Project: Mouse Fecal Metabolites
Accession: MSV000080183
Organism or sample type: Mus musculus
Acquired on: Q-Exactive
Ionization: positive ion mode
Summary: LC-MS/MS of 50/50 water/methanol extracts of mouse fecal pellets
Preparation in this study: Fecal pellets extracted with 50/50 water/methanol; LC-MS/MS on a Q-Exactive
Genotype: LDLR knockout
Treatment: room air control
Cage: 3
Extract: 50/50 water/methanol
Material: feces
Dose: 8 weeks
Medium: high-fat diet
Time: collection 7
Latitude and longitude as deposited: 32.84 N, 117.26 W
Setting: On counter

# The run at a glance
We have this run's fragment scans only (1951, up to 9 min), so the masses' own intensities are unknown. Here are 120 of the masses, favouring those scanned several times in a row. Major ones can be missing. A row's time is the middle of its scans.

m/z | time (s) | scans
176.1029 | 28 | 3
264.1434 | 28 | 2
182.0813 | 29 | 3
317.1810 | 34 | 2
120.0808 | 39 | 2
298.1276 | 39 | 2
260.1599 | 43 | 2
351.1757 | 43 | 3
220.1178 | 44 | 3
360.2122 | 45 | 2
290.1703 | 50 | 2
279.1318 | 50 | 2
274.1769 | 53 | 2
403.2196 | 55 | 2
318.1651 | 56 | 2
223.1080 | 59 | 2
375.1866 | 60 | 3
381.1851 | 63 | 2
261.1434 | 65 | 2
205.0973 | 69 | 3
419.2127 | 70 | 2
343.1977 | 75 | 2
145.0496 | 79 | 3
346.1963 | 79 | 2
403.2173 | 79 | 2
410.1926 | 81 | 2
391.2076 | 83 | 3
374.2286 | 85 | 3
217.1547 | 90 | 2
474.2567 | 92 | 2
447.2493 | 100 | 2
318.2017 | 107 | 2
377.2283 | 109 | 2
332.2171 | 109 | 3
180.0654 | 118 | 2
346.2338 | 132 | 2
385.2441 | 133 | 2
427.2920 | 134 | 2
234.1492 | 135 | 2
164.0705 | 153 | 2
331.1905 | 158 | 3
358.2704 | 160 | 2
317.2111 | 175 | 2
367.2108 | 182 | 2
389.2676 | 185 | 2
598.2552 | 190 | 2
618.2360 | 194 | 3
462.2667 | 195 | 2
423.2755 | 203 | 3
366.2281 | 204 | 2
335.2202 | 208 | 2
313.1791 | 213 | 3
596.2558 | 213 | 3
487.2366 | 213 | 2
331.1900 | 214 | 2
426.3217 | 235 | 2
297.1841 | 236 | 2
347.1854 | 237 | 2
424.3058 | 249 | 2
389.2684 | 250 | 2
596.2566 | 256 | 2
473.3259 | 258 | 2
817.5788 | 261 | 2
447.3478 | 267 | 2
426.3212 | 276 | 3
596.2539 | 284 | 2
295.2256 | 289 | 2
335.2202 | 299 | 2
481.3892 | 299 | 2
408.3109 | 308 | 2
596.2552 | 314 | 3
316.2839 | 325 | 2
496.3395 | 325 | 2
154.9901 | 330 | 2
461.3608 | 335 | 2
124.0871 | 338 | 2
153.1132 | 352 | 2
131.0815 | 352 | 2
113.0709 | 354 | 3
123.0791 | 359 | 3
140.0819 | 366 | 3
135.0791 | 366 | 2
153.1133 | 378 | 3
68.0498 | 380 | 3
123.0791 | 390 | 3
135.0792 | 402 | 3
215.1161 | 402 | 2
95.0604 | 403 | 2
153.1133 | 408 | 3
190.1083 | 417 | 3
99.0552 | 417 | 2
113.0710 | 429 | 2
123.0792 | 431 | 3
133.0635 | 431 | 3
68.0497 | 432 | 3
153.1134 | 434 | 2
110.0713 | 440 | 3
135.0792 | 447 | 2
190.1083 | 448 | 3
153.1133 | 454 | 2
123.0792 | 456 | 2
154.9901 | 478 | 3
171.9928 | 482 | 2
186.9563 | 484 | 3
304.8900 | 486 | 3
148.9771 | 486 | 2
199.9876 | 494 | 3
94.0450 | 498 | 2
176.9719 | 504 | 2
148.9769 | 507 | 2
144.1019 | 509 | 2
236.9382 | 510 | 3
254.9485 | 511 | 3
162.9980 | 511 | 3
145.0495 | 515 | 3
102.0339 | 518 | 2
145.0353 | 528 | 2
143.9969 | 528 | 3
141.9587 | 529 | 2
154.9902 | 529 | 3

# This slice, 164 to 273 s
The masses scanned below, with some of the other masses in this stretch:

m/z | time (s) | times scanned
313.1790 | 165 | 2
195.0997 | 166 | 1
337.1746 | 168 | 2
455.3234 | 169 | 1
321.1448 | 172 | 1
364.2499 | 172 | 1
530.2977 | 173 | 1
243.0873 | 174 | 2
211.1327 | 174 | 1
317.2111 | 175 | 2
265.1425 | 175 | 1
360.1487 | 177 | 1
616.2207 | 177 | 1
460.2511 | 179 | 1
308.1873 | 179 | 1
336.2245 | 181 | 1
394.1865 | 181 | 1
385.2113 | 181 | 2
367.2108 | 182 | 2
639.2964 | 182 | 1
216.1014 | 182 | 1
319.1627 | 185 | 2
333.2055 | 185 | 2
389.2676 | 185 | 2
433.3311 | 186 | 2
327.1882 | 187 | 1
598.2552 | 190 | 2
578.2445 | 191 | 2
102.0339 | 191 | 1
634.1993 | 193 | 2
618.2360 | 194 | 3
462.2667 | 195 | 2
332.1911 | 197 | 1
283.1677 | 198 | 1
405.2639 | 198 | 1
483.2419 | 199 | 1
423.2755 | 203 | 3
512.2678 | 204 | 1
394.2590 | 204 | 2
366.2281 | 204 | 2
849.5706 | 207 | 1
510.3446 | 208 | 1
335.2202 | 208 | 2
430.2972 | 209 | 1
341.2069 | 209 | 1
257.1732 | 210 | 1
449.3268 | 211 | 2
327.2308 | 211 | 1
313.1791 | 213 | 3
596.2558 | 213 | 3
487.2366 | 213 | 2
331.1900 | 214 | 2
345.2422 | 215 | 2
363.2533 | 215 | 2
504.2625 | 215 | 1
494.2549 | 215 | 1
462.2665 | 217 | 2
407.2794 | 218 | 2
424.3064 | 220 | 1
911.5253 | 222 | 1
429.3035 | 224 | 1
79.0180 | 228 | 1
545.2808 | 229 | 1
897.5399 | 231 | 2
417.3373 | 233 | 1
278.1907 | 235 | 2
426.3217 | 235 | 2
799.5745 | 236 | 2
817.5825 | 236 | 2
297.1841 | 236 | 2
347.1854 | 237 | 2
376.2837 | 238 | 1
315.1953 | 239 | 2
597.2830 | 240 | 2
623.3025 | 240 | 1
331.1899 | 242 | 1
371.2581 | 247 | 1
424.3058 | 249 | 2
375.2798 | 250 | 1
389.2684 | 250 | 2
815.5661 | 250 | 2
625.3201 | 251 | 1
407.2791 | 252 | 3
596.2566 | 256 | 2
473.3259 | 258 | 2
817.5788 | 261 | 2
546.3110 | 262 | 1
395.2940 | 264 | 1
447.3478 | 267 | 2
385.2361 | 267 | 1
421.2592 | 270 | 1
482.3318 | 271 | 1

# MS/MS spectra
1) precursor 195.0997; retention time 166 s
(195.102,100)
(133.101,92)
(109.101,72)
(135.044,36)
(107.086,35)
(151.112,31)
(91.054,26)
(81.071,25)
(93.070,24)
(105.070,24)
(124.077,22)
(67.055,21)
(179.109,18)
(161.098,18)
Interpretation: Ion formula C11H15O3+; adduct and structure open. (p = 0.92).
Assigned peaks: 195.102 C11H15O3+ precursor; 151.112 C10H15O+ loss of CO2; 135.044 C8H7O2+ loss of C3H8O; 133.101 C10H13+ loss of CH2O3; 109.101 C8H13+ loss of C3H2O3; 107.086 C8H11+ loss of C3H4O3; 105.070 C8H9+ loss of C3H6O3; 93.070 C7H9+ loss of C4H6O3; 91.054 C7H7+ loss of C4H8O3; 81.071 C6H9+ loss of C5H6O3; 67.055 C5H7+ loss of C6H8O3

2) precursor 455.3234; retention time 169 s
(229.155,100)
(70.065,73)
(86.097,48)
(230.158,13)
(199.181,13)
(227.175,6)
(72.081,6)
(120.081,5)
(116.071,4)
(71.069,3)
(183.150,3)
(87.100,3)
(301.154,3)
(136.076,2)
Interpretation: Ion formula C23H43N4O5+; adduct and structure open. (p = 1.00). Class: Polypeptides.
Assigned peaks: 229.155 C11H21N2O3+; 227.175 C12H23N2O2+; 199.181 C11H23N2O+; 120.081 C8H10N+; 86.097 C5H12N+; 72.081 C4H10N+; 70.065 C4H8N+

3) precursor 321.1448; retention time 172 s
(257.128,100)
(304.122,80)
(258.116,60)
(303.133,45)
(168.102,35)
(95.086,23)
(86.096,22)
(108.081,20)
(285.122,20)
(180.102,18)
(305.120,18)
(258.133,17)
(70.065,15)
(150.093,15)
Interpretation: Ion formula C16H21N2O5+; adduct and structure open. (p = 0.95).
Assigned peaks: 303.133 C16H19N2O4+ loss of H2O; 285.122 C16H17N2O3+ loss of 2 H2O; 257.128 C15H17N2O2+ loss of CH2O2 + H2O; 180.102 C10H14NO2+ loss of C6H7NO3; 168.102 C9H14NO2+ loss of C7H7NO3; 108.081 C7H10N+; 95.086 C7H11+; 86.096 C5H12N+; 70.065 C4H8N+

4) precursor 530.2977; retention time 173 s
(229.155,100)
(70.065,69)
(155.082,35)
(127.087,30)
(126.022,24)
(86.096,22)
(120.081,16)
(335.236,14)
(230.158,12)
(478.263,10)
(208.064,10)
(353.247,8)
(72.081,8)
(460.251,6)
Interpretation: C27H40N5O6+; most likely C27H39N5O6 as [M+H]+. No structure assigned. (p = 0.95). Class: Polypeptides.
Assigned peaks: 478.263 C23H36N5O6+ loss of C4H4; 353.247 C24H33O2+ loss of C3H7N5O4; 335.236 C24H31O+ loss of C3H9N5O5; 229.155 C11H21N2O3+; 155.082 C7H11N2O2+; 127.087 C6H11N2O+; 120.081 C8H10N+; 86.096 C5H12N+; 72.081 C4H10N+; 70.065 C4H8N+
Possible structures for C27H39N5O6 [M+H]+ (probability): CCC(C)C(NC(=O)C1CCCN1C(=O)C(Cc1ccccc1)NC(=O)C1CCCN1C(=O)CN)C(=O)O 49%; CC(C)CC(NC(=O)C1CCCN1C(=O)C(Cc1ccccc1)NC(=O)C1CCCN1C(=O)CN)C(=O)O 21%; not listed 30%

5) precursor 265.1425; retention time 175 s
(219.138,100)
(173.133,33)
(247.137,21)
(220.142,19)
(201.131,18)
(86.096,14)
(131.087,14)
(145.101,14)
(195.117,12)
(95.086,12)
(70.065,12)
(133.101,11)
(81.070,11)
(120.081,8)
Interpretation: Mass differences fit CH2O2 to 219.138, C5H8O4 to 133.101. Fragments with one fitting formula: 173.133 C13H17+, 145.101 C11H13+, 133.101 C10H13+, 120.081 C8H10N+, 95.086 C7H11+, 86.096 C5H12N+, 81.070 C6H9+, 70.065 C4H8N+. Formula: undetermined. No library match.

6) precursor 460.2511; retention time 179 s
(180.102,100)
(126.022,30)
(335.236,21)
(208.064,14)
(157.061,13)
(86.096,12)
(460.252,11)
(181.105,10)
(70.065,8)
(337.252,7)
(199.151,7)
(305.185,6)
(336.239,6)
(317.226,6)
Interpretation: Ion formula probably C26H38NO4S+. Possibly formed in the source. (p = 0.64).
Assigned peaks: 460.252 C26H38NO4S+ precursor; 337.252 C24H33O+ loss of C2H5NO3S; 335.236 C24H31O+ loss of C2H7NO3S; 317.226 C24H29+; 208.064 C7H14NO4S+; 199.151 C12H23S+; 180.102 C10H14NO2+; 126.022 C2H8NO3S+; 86.096 C5H12N+; 70.065 C4H8N+

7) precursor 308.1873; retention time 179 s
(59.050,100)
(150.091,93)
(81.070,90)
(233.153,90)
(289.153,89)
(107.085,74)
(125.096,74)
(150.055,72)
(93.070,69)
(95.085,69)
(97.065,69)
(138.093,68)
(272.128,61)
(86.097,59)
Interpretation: Ion formula probably C17H26NO4+. Another ion of the same compound would help confirm this. (p = 0.68).
Assigned peaks: 233.153 C15H21O2+ loss of C2H5NO2; 150.091 C9H12NO+ loss of C8H14O3; 150.055 C8H8NO2+ loss of C9H18O2; 125.096 C8H13O+ loss of C9H13NO3; 107.085 C8H11+; 97.065 C6H9O+; 95.085 C7H11+; 93.070 C7H9+; 86.097 C5H12N+; 81.070 C6H9+; 59.050 C3H7O+

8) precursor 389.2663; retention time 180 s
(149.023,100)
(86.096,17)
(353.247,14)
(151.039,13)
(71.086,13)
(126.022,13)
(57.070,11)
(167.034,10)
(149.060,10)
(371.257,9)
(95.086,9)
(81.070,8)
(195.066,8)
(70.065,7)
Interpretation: Mass differences fit 2 H2O to 353.247. Fragments with one fitting formula: 95.086 C7H11+, 86.096 C5H12N+, 81.070 C6H9+, 71.086 C5H11+, 70.065 C4H8N+, 57.070 C4H9+. Commonly read as 86.096 (leucine or isoleucine immonium), though other structures fit. Formula: undetermined. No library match.

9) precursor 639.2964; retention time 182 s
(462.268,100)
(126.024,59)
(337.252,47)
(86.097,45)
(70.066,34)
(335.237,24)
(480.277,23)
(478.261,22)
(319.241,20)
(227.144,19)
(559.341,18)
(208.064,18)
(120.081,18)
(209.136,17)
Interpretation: Ion formula probably C28H51N2O10S2+. (p = 0.59).
Assigned peaks: 559.341 C28H51N2O7S+ loss of SO3; 480.277 C26H42NO5S+; 478.261 C26H40NO5S+; 227.144 C16H19O+; 209.136 C13H21S+; 208.064 C7H14NO4S+; 126.024 C5H6N2S+•; 120.081 C8H10N+; 86.097 C5H12N+; 70.066 C4H8N+
Possible structures for C28H50N2O10S2 [M+H]+ (probability): CC(CCC(=O)NCCS(=O)(=O)O)C1CCC2C3C(O)CC4CC(OS(=O)(=O)OCCN)CCC4(C)C3CC(O)C12C (in silico) 10%; not listed 90%

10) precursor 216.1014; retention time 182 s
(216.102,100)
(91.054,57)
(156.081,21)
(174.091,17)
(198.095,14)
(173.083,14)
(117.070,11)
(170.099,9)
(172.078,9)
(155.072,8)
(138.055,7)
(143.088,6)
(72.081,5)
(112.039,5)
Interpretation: Ion formula C13H14NO2+; adduct and structure open. (p = 0.99).
Assigned peaks: 216.102 C13H14NO2+ precursor; 174.091 C11H12NO+ loss of C2H2O; 173.083 C11H11NO+•; 156.081 C11H10N+ loss of C2H4O2; 155.072 C11H9N+•; 138.055 C7H8NO2+ loss of C6H6; 117.070 C9H9+ loss of C4H5NO2; 112.039 C5H6NO2+ loss of C8H8; 91.054 C7H7+ loss of C6H7NO2

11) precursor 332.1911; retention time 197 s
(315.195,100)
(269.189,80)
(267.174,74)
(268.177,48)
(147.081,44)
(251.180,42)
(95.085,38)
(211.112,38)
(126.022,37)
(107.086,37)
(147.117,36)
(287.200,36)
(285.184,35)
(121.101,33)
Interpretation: Ion formula probably C20H27O4+. What was isolated is the M+1 isotope of that ion. (p = 0.64)

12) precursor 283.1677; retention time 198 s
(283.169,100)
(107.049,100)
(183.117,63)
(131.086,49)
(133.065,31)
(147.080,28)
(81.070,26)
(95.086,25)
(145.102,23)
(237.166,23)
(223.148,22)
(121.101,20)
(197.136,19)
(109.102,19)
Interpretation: Ion formula C19H23O2+; adduct and structure open. A better scan would help confirm this. (p = 0.98).
Assigned peaks: 283.169 C19H23O2+ precursor; 223.148 C17H19+ loss of C2H4O2; 183.117 C14H15+ loss of C5H8O2; 147.080 C10H11O+ loss of C9H12O; 145.102 C11H13+ loss of C8H10O2; 133.065 C9H9O+ loss of C10H14O; 131.086 C10H11+ loss of C9H12O2; 121.101 C9H13+ loss of C10H10O2; 107.049 C7H7O+ loss of C12H16O; 95.086 C7H11+ loss of C12H12O2; 81.070 C6H9+
Possible structures (probability): 19-oxo-androst-4-ene-3,17-dione, CC12CCC3C(CCC4=CC(=O)CCC43C=O)C1CCC2=O as [M+H-H2O]+ 5%; 2,6,11-trimethylhexadeca-2,4,6,8,10,12,14-heptaenedial, CC(C=O)=CC=CC(C)=CC=CC=C(C)C=CC=CC=O as [M+H]+ 4%; Maracin A, C=CC=CCC=CCC=CCCC#COC=CCCC(=O)O as [M+H-H2O]+ 3%; not listed 88%

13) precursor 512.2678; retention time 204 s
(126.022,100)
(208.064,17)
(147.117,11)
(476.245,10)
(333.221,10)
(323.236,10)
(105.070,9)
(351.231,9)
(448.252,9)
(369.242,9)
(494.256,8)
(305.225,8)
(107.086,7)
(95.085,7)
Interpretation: Level 3: related to the [M+H-H2O]+ ion of (((3a,4b,7a)-3,4,7-trihydroxy-24-oxocholan-24-yl)amino)ethanesulfonic acid, CC(CCC(=O)NCCS(=O)(=O)O)C1CCC2C3C(O)CC4C(O)C(O)CCC4(C)C3CCC12C, with +O -H2 (+13.9793 Da). That gives C26H42NO7S+. Treat the relationship as a lead only.
Assigned peaks: 351.231 C24H31O2+; 333.221 C24H29O+; 208.064 C7H14NO4S+; 147.117 C11H15+; 126.022 C2H8NO3S+; 107.086 C8H11+; 105.070 C8H9+; 95.085 C7H11+

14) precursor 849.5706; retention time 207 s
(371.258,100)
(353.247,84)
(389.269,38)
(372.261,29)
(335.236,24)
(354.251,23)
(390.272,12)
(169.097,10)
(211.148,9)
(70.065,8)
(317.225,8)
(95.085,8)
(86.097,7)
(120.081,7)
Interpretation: Ion formula C48H81O12+; adduct and structure open. (p = 1.00). Class: Steroids and steroid derivatives.
Assigned peaks: 389.269 C24H37O4+; 371.258 C24H35O3+; 353.247 C24H33O2+; 335.236 C24H31O+; 317.225 C24H29+; 211.148 C16H19+; 95.085 C7H11+

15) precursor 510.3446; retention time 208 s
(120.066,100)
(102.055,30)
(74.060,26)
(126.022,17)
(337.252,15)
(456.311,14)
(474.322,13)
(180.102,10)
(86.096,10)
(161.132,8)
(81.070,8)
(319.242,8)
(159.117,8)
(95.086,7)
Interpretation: C28H48NO7+; most likely C28H47NO7 as [M+H]+. No structure assigned. (p = 0.86). Class: Steroids and steroid derivatives.
Assigned peaks: 474.322 C28H44NO5+ loss of 2 H2O; 456.311 C28H42NO4+ loss of 3 H2O; 180.102 C10H14NO2+; 161.132 C12H17+; 159.117 C12H15+; 120.066 C4H10NO3+; 102.055 C4H8NO2+; 95.086 C7H11+; 86.096 C5H12N+; 81.070 C6H9+; 74.060 C3H8NO+
Possible structures for C28H47NO7 [M+H]+ (probability): Thr-bMCA, CC(O)C(NC(=O)CCC(C)C1CCC2C3C(O)C(O)C4CC(O)CCC4(C)C3CCC12C)C(=O)O (in silico) 8%; Thr-CA, CC(O)C(NC(=O)CCC(C)C1CCC2C3C(O)CC4CC(O)CCC4(C)C3CC(O)C12C)C(=O)O 5%; not listed 87%

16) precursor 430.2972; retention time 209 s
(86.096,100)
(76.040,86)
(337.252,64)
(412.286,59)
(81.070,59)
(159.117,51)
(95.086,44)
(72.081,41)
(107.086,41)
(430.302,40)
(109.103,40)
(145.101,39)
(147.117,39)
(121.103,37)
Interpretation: Ion formula C26H40NO4+; adduct and structure open. (p = 1.00). Class: Steroids and steroid derivatives.
Assigned peaks: 412.286 C26H38NO3+ loss of H2O; 337.252 C24H33O+ loss of C2H7NO3; 159.117 C12H15+; 147.117 C11H15+; 145.101 C11H13+; 107.086 C8H11+; 95.086 C7H11+; 86.096 C5H12N+; 81.070 C6H9+; 76.040 C2H6NO2+; 72.081 C4H10N+

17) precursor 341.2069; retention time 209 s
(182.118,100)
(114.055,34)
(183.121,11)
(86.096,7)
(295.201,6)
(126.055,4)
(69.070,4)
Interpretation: C17H29N2O5+; most likely C17H28N2O5 as [M+H]+. No structure assigned. (p = 0.88). Class: Carboxylic acids and derivatives.
Assigned peaks: 295.201 C16H27N2O3+ loss of CH2O2; 182.118 C10H16NO2+ loss of C7H13NO3; 126.055 C6H8NO2+; 114.055 C5H8NO2+; 86.096 C5H12N+

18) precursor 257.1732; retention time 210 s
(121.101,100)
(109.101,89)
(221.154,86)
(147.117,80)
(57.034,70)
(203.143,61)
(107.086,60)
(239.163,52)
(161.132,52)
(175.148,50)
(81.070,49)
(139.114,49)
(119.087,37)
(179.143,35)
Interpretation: C14H25O4+; most likely C14H24O4 as [M+H]+. No structure assigned. (p = 0.93).
Assigned peaks: 239.163 C14H23O3+ loss of H2O; 221.154 C14H21O2+ loss of 2 H2O; 203.143 C14H19O+ loss of 3 H2O; 179.143 C12H19O+ loss of C2H6O3; 175.148 C13H19+; 161.132 C12H17+; 147.117 C11H15+; 121.101 C9H13+ loss of C5H12O4; 109.101 C8H13+ loss of C6H12O4; 107.086 C8H11+ loss of C6H14O4; 81.070 C6H9+ loss of C8H16O4; 57.034 C3H5O+

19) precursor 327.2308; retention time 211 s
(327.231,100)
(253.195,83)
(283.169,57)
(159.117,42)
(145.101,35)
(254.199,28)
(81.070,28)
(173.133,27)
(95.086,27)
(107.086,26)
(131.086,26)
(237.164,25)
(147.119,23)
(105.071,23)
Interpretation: Fragments with one fitting formula: 173.133 C13H17+, 159.117 C12H15+, 145.101 C11H13+, 131.086 C10H11+, 107.086 C8H11+, 95.086 C7H11+, 81.070 C6H9+. Formula: undetermined. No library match.

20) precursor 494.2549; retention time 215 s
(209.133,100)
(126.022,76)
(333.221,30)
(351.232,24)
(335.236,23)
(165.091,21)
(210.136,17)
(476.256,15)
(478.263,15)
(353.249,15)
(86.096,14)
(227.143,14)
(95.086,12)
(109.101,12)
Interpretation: Ion formula probably C26H40NO6S+. (p = 0.53).
Assigned peaks: 351.232 C24H31O2+; 335.236 C24H31O+; 333.221 C24H29O+; 227.143 C16H19O+; 209.133 C16H17+; 165.091 C10H13O2+; 126.022 C2H8NO3S+; 109.101 C8H13+; 95.086 C7H11+; 86.096 C5H12N+

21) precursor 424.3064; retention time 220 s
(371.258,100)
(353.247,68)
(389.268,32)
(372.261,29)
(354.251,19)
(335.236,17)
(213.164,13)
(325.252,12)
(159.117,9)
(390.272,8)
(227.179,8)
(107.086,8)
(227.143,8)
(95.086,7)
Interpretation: [M+NH4]+ of C24H38O5; probably 3-alpha-7-beta-12-keto, CC(CCC(=O)O)C1CCC2C3C(O)CC4CC(O)CCC4(C)C3CC(=O)C12C or a near isomer. (p = 0.85). Class: Steroids and steroid derivatives.
Assigned peaks: 389.268 C24H37O4+ loss of H2O + NH3; 371.258 C24H35O3+ loss of 2 H2O + NH3; 353.247 C24H33O2+; 335.236 C24H31O+; 325.252 C23H33O+; 227.179 C17H23+; 227.143 C16H19O+; 213.164 C16H21+; 159.117 C12H15+; 107.086 C8H11+; 95.086 C7H11+
Possible structures for C24H38O5 [M+NH4]+ (probability): 3-alpha-7-beta-12-keto, CC(CCC(=O)O)C1CCC2C3C(O)CC4CC(O)CCC4(C)C3CC(=O)C12C 47%; CC(CCC(=O)O)C1CCC2C3C(=O)C(O)C4CC(O)CCC4(C)C3CCC12C 5%; 3alpha,12beta-Dihydroxy-11-oxo-5beta-cholan-24-oic Acid, CC(CCC(=O)O)C1CCC2C3CCC4CC(O)CCC4(C)C3C(=O)C(O)C12C 4%; CC(CCC(=O)O)C1CCC2C3OC(=O)CC4CC(O)CCC4(C)C3CCC12C 3%; CC(CCC(=O)O)C1CC(=O)C2C3CCC4CC(O)CCC4(C)C3CC(O)C12C 3%; not listed 38%

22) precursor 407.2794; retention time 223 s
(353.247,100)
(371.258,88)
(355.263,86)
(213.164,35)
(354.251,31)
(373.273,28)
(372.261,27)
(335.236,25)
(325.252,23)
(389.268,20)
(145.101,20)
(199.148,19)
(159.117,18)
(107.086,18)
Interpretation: Appears at about the same time as scan 21, and the two masses fit one molecule, C24H38O5, as [M+NH4]+ there and [M+H]+ here. Formula C24H38O5, ion [M+H]+. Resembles 3-alpha-7-beta-12-keto (C12CCC(C(C)CCC(=O)O)C1(C)C(=O)CC1C2C(O)CC2CC(O)CCC21C) but not peak for peak; possibly an isomer. Compound class: Lipids and lipid-like molecules > Steroids and steroid derivatives.
Assigned peaks: 389.268 C24H37O4+ loss of H2O; 371.258 C24H35O3+ loss of 2 H2O; 353.247 C24H33O2+ loss of 3 H2O; 335.236 C24H31O+; 325.252 C23H33O+; 213.164 C16H21+ loss of C8H18O5; 199.148 C15H19+; 159.117 C12H15+; 145.101 C11H13+; 107.086 C8H11+

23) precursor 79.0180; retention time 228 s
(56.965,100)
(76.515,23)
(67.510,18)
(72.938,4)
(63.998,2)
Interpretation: Ion formula C5H3O+; adduct and structure open. Possibly formed in the source. Some main peaks are unassigned, so the spectrum may be mixed.

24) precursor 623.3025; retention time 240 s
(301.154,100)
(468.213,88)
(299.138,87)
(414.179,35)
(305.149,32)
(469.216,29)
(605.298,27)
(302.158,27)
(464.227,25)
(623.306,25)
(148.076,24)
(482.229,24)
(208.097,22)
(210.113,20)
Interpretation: C33H43N4O8+; most likely C33H42N4O8 as [M+H]+. No structure assigned. (p = 0.93). Class: Tetrapyrroles and derivatives.
Assigned peaks: 623.306 C33H43N4O8+ precursor; 605.298 C33H41N4O7+ loss of H2O; 482.229 C26H32N3O6+ loss of C7H11NO2; 468.213 C25H30N3O6+ loss of C8H13NO2; 464.227 C24H34NO8+ loss of C9H9N3; 305.149 C16H21N2O4+; 301.154 C17H21N2O3+; 299.138 C17H19N2O3+; 210.113 C11H16NO3+; 208.097 C11H14NO3+; 148.076 C9H10NO+

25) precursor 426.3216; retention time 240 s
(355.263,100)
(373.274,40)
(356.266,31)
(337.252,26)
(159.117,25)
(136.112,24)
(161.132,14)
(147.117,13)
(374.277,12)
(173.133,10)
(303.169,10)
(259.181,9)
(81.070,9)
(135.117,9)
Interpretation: Ion formula C24H44NO5+; adduct and structure open. (p = 1.00). Class: Steroids and steroid derivatives.
Assigned peaks: 373.274 C24H37O3+ loss of 2 H2O + NH3; 355.263 C24H35O2+; 337.252 C24H33O+; 173.133 C13H17+; 161.132 C12H17+; 159.117 C12H15+; 147.117 C11H15+; 135.117 C10H15+; 81.070 C6H9+

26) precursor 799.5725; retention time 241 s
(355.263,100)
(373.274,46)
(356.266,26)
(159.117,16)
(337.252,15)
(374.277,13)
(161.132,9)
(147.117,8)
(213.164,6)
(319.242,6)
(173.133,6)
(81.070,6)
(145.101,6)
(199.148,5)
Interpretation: Ion formula C48H79O9+; adduct and structure open. Another ion of the same compound would help confirm this. (p = 0.93).
Assigned peaks: 373.274 C24H37O3+; 355.263 C24H35O2+; 337.252 C24H33O+; 319.242 C24H31+; 213.164 C16H21+; 199.148 C15H19+; 173.133 C13H17+; 161.132 C12H17+; 159.117 C12H15+; 147.117 C11H15+; 145.101 C11H13+; 81.070 C6H9+

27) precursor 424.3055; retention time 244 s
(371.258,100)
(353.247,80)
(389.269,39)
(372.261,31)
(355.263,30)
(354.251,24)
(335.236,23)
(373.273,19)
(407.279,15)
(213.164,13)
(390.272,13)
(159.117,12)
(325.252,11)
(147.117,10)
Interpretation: [M+NH4]+ of C24H38O5; probably 3-alpha-7-beta-12-keto, CC(CCC(=O)O)C1CCC2C3C(O)CC4CC(O)CCC4(C)C3CC(=O)C12C or a near isomer. (p = 0.83). Class: Steroids and steroid derivatives.
Assigned peaks: 407.279 C24H39O5+ loss of NH3; 389.269 C24H37O4+ loss of H2O + NH3; 371.258 C24H35O3+ loss of 2 H2O + NH3; 353.247 C24H33O2+; 335.236 C24H31O+; 325.252 C23H33O+; 213.164 C16H21+; 159.117 C12H15+; 147.117 C11H15+
Possible structures for C24H38O5 [M+NH4]+ (probability): 3-alpha-7-beta-12-keto, CC(CCC(=O)O)C1CCC2C3C(O)CC4CC(O)CCC4(C)C3CC(=O)C12C 46%; CC(CCC(=O)O)C1CCC2C3C(=O)C(O)C4CC(O)CCC4(C)C3CCC12C 5%; 3alpha,12beta-Dihydroxy-11-oxo-5beta-cholan-24-oic Acid, CC(CCC(=O)O)C1CCC2C3CCC4CC(O)CCC4(C)C3C(=O)C(O)C12C 4%; CC(CCC(=O)O)C1CCC2C3OC(=O)CC4CC(O)CCC4(C)C3CCC12C 3%; CC(CCC(=O)O)C1CC(=O)C2C3CCC4CC(O)CCC4(C)C3CC(O)C12C 3%; not listed 39%

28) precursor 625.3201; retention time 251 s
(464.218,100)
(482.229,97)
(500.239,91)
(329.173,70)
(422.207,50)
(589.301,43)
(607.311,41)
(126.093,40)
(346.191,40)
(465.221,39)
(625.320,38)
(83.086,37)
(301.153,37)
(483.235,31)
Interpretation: C33H45N4O8+; most likely C33H44N4O8 as [M+H]+. No structure assigned. (p = 0.96). Class: Tetrapyrroles and derivatives.
Assigned peaks: 625.320 C33H45N4O8+ precursor; 607.311 C33H43N4O7+ loss of H2O; 589.301 C33H41N4O6+ loss of 2 H2O; 500.239 C26H34N3O7+ loss of C7H11NO; 482.229 C26H32N3O6+ loss of C7H13NO2; 464.218 C26H30N3O5+ loss of C7H15NO3; 422.207 C24H28N3O4+; 346.191 C22H24N3O+; 301.153 C17H21N2O3+; 83.086 C6H11+

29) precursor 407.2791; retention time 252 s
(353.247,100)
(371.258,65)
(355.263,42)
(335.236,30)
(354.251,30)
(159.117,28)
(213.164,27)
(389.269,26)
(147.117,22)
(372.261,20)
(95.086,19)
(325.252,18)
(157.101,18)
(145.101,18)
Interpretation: Elutes with scan 27, and together they fit one molecule, C24H38O5, as [M+NH4]+ there and [M+H]+ here. C24H38O5, [M+H]+: 3-alpha-7-beta-12-keto or an isomer (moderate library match). C12CC(=O)C3(C)C(C(C)CCC(=O)O)CCC3C1C(O)CC1CC(O)CCC12C. Compound class: Steroids and steroid derivatives.
Assigned peaks: 389.269 C24H37O4+ loss of H2O; 371.258 C24H35O3+ loss of 2 H2O; 353.247 C24H33O2+ loss of 3 H2O; 335.236 C24H31O+; 325.252 C23H33O+; 213.164 C16H21+ loss of C8H18O5; 159.117 C12H15+; 157.101 C12H13+; 147.117 C11H15+; 145.101 C11H13+; 95.086 C7H11+

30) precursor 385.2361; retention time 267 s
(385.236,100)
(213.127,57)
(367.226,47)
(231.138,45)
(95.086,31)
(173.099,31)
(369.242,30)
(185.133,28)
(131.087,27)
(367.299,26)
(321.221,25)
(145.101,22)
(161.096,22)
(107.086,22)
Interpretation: Ion formula C24H33O4+; adduct and structure open. (p = 1.00).
Assigned peaks: 385.236 C24H33O4+ precursor; 367.226 C24H31O3+ loss of H2O; 321.221 C23H29O+ loss of CH2O2 + H2O; 231.138 C15H19O2+ loss of C9H14O2; 213.127 C15H17O+ loss of C9H16O3; 185.133 C14H17+; 161.096 C11H13O+; 145.101 C11H13+; 107.086 C8H11+; 95.086 C7H11+

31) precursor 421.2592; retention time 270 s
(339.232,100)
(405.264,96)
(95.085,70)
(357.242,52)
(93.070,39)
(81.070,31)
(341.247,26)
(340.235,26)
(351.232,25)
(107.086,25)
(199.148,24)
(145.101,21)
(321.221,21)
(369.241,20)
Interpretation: Ion formula C24H37O6+; adduct and structure open. (p = 1.00). Class: Steroids and steroid derivatives.
Assigned peaks: 357.242 C23H33O3+ loss of CH2O2 + H2O; 341.247 C23H33O2+ loss of CH4O4; 339.232 C23H31O2+; 321.221 C23H29O+; 199.148 C15H19+; 145.101 C11H13+; 107.086 C8H11+; 95.085 C7H11+; 93.070 C7H9+; 81.070 C6H9+

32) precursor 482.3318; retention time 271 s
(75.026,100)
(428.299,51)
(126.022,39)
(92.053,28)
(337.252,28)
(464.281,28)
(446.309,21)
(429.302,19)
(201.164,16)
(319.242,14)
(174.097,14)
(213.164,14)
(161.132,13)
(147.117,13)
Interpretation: C27H48NO4S+; most likely C27H47NO4S as [M+H]+. No structure assigned. (p = 0.97). Class: Steroids and steroid derivatives.
Assigned peaks: 446.309 C27H44NO2S+ loss of 2 H2O; 428.299 C27H42NOS+ loss of 3 H2O; 337.252 C24H33O+; 319.242 C24H31+; 213.164 C16H21+; 201.164 C15H21+; 161.132 C12H17+; 147.117 C11H15+; 126.022 C2H8NO3S+; 92.053 C3H10NS+; 75.026 C3H7S+
Possible structures for C27H47NO4S [M+H]+ (probability): CSCCNC(=O)CCC(C)C1CCC2C3C(O)CC4CC(O)CCC4(C)C3CC(O)C12C 47%; CSCCNC(=O)CCC(C)C1CCC2C3C(O)C(O)C4CC(O)CCC4(C)C3CCC12C 17%; not listed 36%

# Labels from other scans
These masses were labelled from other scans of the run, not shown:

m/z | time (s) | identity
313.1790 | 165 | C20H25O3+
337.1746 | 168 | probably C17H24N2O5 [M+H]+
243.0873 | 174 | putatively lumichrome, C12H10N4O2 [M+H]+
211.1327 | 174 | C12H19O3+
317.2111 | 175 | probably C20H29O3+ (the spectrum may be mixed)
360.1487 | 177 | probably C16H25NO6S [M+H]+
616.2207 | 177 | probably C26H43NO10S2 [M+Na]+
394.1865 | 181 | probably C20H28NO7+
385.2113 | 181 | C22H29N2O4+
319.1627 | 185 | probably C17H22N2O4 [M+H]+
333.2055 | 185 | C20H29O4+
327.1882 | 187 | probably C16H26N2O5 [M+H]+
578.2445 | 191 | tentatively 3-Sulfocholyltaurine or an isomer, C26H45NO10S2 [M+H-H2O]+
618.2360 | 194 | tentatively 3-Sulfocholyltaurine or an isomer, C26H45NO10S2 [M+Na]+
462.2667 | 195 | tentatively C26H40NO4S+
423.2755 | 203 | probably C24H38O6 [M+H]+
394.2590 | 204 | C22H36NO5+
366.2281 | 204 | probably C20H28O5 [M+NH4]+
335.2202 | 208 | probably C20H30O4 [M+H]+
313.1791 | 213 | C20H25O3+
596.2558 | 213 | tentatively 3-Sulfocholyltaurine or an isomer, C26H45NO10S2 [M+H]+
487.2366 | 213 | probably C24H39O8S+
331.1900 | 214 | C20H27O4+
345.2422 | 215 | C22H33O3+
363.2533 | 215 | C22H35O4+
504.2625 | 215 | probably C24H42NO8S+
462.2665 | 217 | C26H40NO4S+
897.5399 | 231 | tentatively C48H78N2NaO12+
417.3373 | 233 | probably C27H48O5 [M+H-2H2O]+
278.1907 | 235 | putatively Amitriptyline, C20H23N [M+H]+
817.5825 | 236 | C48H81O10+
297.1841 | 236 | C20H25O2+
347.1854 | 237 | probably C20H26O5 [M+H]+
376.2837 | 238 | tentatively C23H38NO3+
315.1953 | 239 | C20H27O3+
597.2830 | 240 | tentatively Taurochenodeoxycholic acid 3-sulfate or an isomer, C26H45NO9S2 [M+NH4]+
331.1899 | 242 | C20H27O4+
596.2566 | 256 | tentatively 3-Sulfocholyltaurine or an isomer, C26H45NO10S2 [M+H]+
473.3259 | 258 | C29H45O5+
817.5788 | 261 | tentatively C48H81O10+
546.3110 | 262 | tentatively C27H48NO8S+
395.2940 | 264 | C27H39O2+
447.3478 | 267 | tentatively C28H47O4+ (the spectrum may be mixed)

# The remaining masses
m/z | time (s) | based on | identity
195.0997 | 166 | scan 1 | C11H15O3+
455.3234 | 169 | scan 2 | C23H43N4O5+
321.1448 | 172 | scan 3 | C16H21N2O5+
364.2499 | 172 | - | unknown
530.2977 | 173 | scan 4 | probably C27H39N5O6 [M+H]+
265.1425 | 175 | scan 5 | unknown
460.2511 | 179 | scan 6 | tentatively C26H38NO4S+
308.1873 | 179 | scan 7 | tentatively C17H26NO4+
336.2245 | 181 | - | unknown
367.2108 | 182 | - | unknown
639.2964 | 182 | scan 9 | tentatively C28H51N2O10S2+
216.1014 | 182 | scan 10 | C13H14NO2+
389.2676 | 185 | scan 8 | unknown
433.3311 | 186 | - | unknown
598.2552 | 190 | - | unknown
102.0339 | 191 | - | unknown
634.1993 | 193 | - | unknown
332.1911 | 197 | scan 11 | perhaps an isotope peak of C20H27O4+
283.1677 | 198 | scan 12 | probably C19H23O2+
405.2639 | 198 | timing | probably [M+H-H2O]+ of the molecule that gives 423.2755 (C24H38O6)
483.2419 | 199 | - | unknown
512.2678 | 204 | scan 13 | C26H42NO7S+
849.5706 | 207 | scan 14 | C48H81O12+
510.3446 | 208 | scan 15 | probably C28H47NO7 [M+H]+
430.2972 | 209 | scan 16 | C26H40NO4+
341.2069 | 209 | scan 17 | probably C17H28N2O5 [M+H]+
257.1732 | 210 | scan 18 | probably C14H24O4 [M+H]+
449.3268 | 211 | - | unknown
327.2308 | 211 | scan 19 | unknown
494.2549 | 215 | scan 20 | tentatively C26H40NO6S+
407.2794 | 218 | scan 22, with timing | probably [M+H]+ of the molecule that gives 424.3064 (likely 3-alpha-7-beta-12-keto or an isomer)
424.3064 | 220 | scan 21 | likely 3-alpha-7-beta-12-keto or an isomer, C24H38O5 [M+NH4]+
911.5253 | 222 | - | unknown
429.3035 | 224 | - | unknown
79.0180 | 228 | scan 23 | probably C5H3O+ (the spectrum may be mixed)
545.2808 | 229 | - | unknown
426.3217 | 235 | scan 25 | C24H44NO5+
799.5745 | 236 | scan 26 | probably C48H79O9+
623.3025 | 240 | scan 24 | probably C33H42N4O8 [M+H]+
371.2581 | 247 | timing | probably [M+H-2H2O]+ of the molecule that gives 424.3058 (likely 3-alpha-7-beta-12-keto or an isomer)
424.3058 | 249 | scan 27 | likely 3-alpha-7-beta-12-keto or an isomer, C24H38O5 [M+NH4]+
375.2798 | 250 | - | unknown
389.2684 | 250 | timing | probably [M+H-H2O]+ of the molecule that gives 424.3058 (likely 3-alpha-7-beta-12-keto or an isomer)
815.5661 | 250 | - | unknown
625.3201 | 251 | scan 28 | probably C33H44N4O8 [M+H]+
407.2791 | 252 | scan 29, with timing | probably [M+H]+ of the molecule that gives 424.3058 (likely 3-alpha-7-beta-12-keto or an isomer)
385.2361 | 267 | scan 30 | C24H33O4+
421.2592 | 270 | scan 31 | C24H37O6+
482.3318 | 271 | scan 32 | probably C27H47NO4S [M+H]+

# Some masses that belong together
- At 203 s, 2 masses probably come from one molecule, C24H38O6: 423.2755 [M+H]+ and 405.2639 [M+H-H2O]+.
- At 220 s, 2 masses probably come from one molecule, likely 3-alpha-7-beta-12-keto or an isomer (C24H38O5): 424.3064 [M+NH4]+ and 407.2794 [M+H]+.
- At 249 s, 4 masses probably come from one molecule, likely 3-alpha-7-beta-12-keto or an isomer (C24H38O5): 424.3058 [M+NH4]+, 407.2791 [M+H]+, 389.2684 [M+H-H2O]+ and 371.2581 [M+H-2H2O]+.